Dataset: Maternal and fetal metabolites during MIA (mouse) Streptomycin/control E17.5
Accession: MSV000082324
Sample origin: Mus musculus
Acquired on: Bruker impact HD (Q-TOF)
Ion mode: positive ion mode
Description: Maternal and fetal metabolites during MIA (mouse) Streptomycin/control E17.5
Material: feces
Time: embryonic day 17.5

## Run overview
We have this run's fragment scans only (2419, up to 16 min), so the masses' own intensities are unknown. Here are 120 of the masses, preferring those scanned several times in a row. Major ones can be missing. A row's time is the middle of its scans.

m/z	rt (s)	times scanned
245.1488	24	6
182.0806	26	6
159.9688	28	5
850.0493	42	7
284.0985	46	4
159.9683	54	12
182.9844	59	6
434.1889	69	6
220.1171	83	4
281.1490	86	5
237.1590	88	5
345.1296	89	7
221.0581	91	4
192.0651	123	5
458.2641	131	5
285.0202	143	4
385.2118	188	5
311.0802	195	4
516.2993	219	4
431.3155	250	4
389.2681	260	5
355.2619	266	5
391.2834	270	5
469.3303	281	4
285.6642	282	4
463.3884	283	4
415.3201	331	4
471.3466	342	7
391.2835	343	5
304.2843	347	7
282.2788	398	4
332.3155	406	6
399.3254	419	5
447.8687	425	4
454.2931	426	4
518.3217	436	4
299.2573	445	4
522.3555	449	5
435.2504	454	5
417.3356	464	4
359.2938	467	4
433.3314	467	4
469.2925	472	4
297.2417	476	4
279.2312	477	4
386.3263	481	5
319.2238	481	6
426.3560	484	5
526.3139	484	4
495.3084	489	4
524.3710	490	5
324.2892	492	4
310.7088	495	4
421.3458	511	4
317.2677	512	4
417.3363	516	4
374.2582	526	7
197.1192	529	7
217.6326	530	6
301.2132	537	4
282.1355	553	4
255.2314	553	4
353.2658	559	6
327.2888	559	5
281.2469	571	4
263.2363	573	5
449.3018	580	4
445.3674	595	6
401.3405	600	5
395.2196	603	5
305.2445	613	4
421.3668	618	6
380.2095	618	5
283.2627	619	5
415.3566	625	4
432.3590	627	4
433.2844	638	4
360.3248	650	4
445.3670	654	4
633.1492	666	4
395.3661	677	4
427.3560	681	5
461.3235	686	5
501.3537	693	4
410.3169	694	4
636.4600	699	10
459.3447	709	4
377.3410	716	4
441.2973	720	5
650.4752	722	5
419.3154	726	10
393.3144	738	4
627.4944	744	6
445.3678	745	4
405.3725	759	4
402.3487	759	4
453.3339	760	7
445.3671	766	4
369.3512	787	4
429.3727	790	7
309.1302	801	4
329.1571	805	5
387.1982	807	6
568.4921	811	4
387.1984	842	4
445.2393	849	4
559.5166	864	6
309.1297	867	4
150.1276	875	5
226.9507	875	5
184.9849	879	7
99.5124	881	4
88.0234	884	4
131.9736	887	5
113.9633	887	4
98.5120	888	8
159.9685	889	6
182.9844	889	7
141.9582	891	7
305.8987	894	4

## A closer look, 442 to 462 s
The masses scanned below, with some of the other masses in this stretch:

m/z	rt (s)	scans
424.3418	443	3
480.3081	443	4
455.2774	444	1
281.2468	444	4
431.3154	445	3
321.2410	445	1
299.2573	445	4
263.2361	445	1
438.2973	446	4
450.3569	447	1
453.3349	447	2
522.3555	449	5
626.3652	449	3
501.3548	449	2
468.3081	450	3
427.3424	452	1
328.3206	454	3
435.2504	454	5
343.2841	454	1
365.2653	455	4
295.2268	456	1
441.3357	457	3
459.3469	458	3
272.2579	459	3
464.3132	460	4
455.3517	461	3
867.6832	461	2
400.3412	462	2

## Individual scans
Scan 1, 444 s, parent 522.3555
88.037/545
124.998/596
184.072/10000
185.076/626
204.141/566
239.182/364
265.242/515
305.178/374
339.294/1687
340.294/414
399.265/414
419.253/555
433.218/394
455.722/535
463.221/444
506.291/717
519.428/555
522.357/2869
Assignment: Ion formula C26H53NO7P+; adduct and structure open. Estimated probability 0.98. Likely class: Glycerophospholipids.

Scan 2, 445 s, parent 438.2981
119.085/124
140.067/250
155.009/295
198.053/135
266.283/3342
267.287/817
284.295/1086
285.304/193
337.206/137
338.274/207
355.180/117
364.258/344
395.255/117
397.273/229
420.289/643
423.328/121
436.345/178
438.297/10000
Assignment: Ion formula C21H45NO6P+; adduct and structure open. A better scan would help confirm this. Estimated probability 0.90.

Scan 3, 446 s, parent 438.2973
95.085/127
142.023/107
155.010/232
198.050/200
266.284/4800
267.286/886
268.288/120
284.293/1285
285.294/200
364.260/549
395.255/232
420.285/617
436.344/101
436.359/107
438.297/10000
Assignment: C21H44NO6P, [M+H]+: LPE O-16:1 or an isomer (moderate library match). Belongs to ether lysophosphatidylethanolamine.

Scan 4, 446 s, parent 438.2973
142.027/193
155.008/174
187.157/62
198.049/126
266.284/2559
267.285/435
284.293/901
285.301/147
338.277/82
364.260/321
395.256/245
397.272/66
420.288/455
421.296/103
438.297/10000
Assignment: Lipid LPE O-16:1 (C21H44NO6P, [M+H]+); chains and positions are not fixed. Estimated probability 0.91.

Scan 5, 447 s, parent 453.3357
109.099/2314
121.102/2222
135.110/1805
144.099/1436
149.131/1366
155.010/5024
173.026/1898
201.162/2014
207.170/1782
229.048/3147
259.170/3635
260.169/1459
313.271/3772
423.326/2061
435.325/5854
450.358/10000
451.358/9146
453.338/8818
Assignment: Precursor loses H2O to 435.325. Best ion formula, uncertain: C30H45O3+. Some main peaks are unassigned, so the spectrum may be mixed.

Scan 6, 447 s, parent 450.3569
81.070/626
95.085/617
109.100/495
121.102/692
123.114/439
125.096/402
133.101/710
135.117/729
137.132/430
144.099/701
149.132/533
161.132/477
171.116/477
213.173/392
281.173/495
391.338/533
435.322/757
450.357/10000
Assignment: Peaks explained: 149.132 C11H17+, 135.117 C10H15+, 133.101 C10H13+, 109.100 C8H13+, 95.085 C7H11+, 81.070 C6H9+. Best ion formula, uncertain: C27H48NO4+.

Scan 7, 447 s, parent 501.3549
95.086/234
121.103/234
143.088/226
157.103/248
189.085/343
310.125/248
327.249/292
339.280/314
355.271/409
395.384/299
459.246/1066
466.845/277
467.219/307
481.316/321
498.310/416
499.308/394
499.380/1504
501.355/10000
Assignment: Best ion formula, uncertain: C29H50NaO5+. This ion alone may not settle the call.

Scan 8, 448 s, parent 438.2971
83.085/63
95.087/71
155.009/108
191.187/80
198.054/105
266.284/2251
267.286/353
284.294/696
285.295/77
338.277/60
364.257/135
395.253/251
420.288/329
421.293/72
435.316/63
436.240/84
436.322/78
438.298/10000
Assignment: Tentatively the lipid LPE O-16:1 (C21H44NO6P, [M+H]+). A better scan would help confirm this. Estimated probability 0.54.

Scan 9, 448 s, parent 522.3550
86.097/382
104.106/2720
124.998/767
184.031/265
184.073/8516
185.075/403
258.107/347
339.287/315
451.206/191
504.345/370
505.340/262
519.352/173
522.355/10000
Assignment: LPC 18:1, C26H52NO7P, [M+H]+; lysophosphatidylcholine by its class-specific fragments. The chain is known only by its carbons and double bonds.

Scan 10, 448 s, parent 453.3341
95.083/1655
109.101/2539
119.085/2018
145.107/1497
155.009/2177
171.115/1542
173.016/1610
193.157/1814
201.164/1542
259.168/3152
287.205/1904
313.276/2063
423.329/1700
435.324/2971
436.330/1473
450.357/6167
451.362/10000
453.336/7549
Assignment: Precursor loses H2O to 435.324. Best ion formula, uncertain: C30H45O3+. A better scan would help confirm this.

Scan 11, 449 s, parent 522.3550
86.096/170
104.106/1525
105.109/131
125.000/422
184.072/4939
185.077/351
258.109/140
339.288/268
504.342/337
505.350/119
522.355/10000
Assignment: LPC 18:1, C26H52NO7P, [M+H]+; lysophosphatidylcholine by its class-specific fragments.

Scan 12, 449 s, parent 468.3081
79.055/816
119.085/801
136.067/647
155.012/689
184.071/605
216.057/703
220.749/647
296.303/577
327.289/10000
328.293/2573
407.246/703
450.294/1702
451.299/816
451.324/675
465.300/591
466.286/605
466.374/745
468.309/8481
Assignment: Ion formula C22H47NO7P+; adduct and structure open. Estimated probability 1.00. Likely class: Glycerophospholipids.

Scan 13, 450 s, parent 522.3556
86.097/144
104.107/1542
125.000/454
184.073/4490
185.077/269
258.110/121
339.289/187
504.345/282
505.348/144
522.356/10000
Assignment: Assigned product ions: 504.345 C26H51NO6P+, 339.289 C21H39O3+, 184.073 C5H15NO4P+, 125.000 C2H6O4P+, 104.107 C5H14NO+. Fragments are those of a lysophosphatidylcholine. Mass fits LPC 18:1, C26H52NO7P, as [M+H]+.

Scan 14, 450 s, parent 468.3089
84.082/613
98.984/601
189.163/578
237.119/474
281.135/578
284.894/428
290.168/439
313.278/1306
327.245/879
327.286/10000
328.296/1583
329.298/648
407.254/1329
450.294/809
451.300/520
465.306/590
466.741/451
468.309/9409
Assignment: Peaks explained: 407.254 C20H40O6P+, 98.984 H4O4P+. Lipid: LPE 17:0 (C22H46NO7P, [M+H]+).

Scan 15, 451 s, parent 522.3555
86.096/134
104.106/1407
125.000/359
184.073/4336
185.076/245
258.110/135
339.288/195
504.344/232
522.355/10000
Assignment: Peaks explained: 504.344 C26H51NO6P+, 339.288 C21H39O3+, 184.073 C5H15NO4P+, 125.000 C2H6O4P+, 104.106 C5H14NO+. Level 3: LPC 18:1 | C26H52NO7P | [M+H]+.

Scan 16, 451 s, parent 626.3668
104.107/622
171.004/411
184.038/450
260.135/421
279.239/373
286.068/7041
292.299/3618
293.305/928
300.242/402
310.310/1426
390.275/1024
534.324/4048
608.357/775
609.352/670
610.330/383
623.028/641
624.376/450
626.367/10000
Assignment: Precursor loses H2O to 608.357. Fragments with one fitting formula: 104.107 C5H14NO+.

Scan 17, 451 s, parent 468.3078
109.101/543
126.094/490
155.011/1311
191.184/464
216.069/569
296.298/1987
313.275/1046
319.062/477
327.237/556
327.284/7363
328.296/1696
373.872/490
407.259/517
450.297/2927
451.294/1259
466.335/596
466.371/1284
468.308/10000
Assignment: Precursor loses H2O to 450.297. Fragments: 450.297 C22H45NO6P+, 155.011 C3H8O5P+, 109.101 C8H13+. Ion formula C22H47NO7P+; adduct and structure open.

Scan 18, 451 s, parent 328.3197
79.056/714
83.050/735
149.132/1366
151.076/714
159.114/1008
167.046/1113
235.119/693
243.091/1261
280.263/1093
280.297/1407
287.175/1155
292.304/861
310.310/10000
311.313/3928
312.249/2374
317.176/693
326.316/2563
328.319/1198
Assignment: Best ion formula, uncertain: C20H42NO2+. Some main peaks are unassigned, so the spectrum may be mixed.

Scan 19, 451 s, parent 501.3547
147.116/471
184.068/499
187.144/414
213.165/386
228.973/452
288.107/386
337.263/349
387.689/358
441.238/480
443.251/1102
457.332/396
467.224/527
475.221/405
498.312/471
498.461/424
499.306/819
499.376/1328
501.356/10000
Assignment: Ion formula C29H50NaO5+; adduct and structure open. This ion alone may not settle the call.

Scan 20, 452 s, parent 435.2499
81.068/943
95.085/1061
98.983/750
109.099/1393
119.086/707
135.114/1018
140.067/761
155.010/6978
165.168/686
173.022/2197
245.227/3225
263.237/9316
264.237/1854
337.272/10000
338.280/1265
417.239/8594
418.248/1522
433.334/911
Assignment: Precursor loses H2O to 417.239, H3PO4 to 337.272. Tentatively the lipid LPA 18:2 (C21H39O7P, [M+H]+). Estimated probability 0.53.

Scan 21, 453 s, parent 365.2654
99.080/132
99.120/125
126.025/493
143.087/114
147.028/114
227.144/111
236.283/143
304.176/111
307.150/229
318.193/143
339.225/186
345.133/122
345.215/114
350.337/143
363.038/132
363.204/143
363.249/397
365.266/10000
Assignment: Ion formula C20H38NaO4+; adduct and structure open. This ion alone may not settle the call.

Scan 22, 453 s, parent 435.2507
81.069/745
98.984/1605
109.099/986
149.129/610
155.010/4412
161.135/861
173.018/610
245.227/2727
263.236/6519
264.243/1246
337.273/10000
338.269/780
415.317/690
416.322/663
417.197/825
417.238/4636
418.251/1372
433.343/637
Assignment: Precursor loses H3PO4 to 337.273. Tentatively the lipid LPA 18:2 (C21H39O7P, [M+H]+). A better scan would help confirm this. Estimated probability 0.69.

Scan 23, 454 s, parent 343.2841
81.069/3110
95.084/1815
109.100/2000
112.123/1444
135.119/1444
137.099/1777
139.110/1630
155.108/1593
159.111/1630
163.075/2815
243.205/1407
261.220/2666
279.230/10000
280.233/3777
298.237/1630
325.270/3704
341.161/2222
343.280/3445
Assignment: Ion formula C20H39O4+; adduct and structure open.

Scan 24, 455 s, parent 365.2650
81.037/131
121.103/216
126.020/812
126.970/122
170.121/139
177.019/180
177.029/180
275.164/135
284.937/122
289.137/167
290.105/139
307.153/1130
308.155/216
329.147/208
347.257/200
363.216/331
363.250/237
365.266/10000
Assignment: Ion formula C20H38NaO4+; adduct and structure open. This ion alone may not settle the call.

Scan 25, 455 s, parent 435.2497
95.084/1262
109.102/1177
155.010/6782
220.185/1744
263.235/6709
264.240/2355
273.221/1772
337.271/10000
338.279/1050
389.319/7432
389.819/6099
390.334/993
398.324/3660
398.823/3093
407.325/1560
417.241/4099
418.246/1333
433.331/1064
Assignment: Fragments: 273.221 C19H29O+, 155.010 C3H8O5P+. Best ion formula, uncertain: C21H40O7P+.

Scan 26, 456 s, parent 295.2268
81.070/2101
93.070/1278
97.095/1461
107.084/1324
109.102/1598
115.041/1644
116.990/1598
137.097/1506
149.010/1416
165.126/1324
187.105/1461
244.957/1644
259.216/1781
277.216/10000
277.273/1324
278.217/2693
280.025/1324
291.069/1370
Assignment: Precursor loses H2O to 277.216. Peaks explained: 277.216 C18H29O2+, 81.070 C6H9+. Ion formula C18H31O3+; adduct and structure open. Some main peaks are unassigned, so the spectrum may be mixed.

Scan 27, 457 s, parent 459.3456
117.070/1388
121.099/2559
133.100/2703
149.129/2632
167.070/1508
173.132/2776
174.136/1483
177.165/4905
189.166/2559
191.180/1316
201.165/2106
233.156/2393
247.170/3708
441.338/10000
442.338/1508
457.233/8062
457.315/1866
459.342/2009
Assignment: Fragments: 191.180 C14H23+, 173.132 C13H17+, 167.070 C9H11O3+, 117.070 C9H9+. Best ion formula, uncertain: C29H47O4+.

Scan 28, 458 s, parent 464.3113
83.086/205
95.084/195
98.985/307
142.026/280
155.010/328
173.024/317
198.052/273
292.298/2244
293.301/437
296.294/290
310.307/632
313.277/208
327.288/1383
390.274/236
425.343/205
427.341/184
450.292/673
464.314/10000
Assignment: Best ion formula, uncertain: C23H47NO6P+. A better scan would help confirm this. Estimated probability 0.83.

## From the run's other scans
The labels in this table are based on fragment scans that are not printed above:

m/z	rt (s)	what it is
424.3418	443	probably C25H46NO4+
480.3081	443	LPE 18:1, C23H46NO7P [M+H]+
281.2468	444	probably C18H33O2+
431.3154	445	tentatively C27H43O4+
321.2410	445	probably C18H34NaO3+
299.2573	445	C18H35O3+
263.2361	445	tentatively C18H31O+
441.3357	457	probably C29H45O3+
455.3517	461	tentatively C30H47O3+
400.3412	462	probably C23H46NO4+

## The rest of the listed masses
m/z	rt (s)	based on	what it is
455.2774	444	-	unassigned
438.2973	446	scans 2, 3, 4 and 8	LPE O-16:1, C21H44NO6P [M+H]+
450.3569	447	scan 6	tentatively C27H48NO4+
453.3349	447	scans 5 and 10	tentatively C30H45O3+ (the spectrum may be mixed)
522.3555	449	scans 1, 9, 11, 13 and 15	LPC 18:1, C26H52NO7P [M+H]+
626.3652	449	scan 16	unassigned
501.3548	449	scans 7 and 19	tentatively C29H50NaO5+
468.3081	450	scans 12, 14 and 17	LPE 17:0, C22H46NO7P [M+H]+
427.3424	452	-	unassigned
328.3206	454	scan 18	tentatively C20H42NO2+ (the spectrum may be mixed)
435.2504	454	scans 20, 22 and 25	tentatively LPA 18:2, C21H39O7P [M+H]+
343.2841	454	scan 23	probably C20H39O4+
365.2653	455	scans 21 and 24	probably C20H38NaO4+
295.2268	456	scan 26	probably C18H31O3+ (the spectrum may be mixed)
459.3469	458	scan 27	tentatively C29H47O4+
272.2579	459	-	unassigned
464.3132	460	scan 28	tentatively C23H47NO6P+
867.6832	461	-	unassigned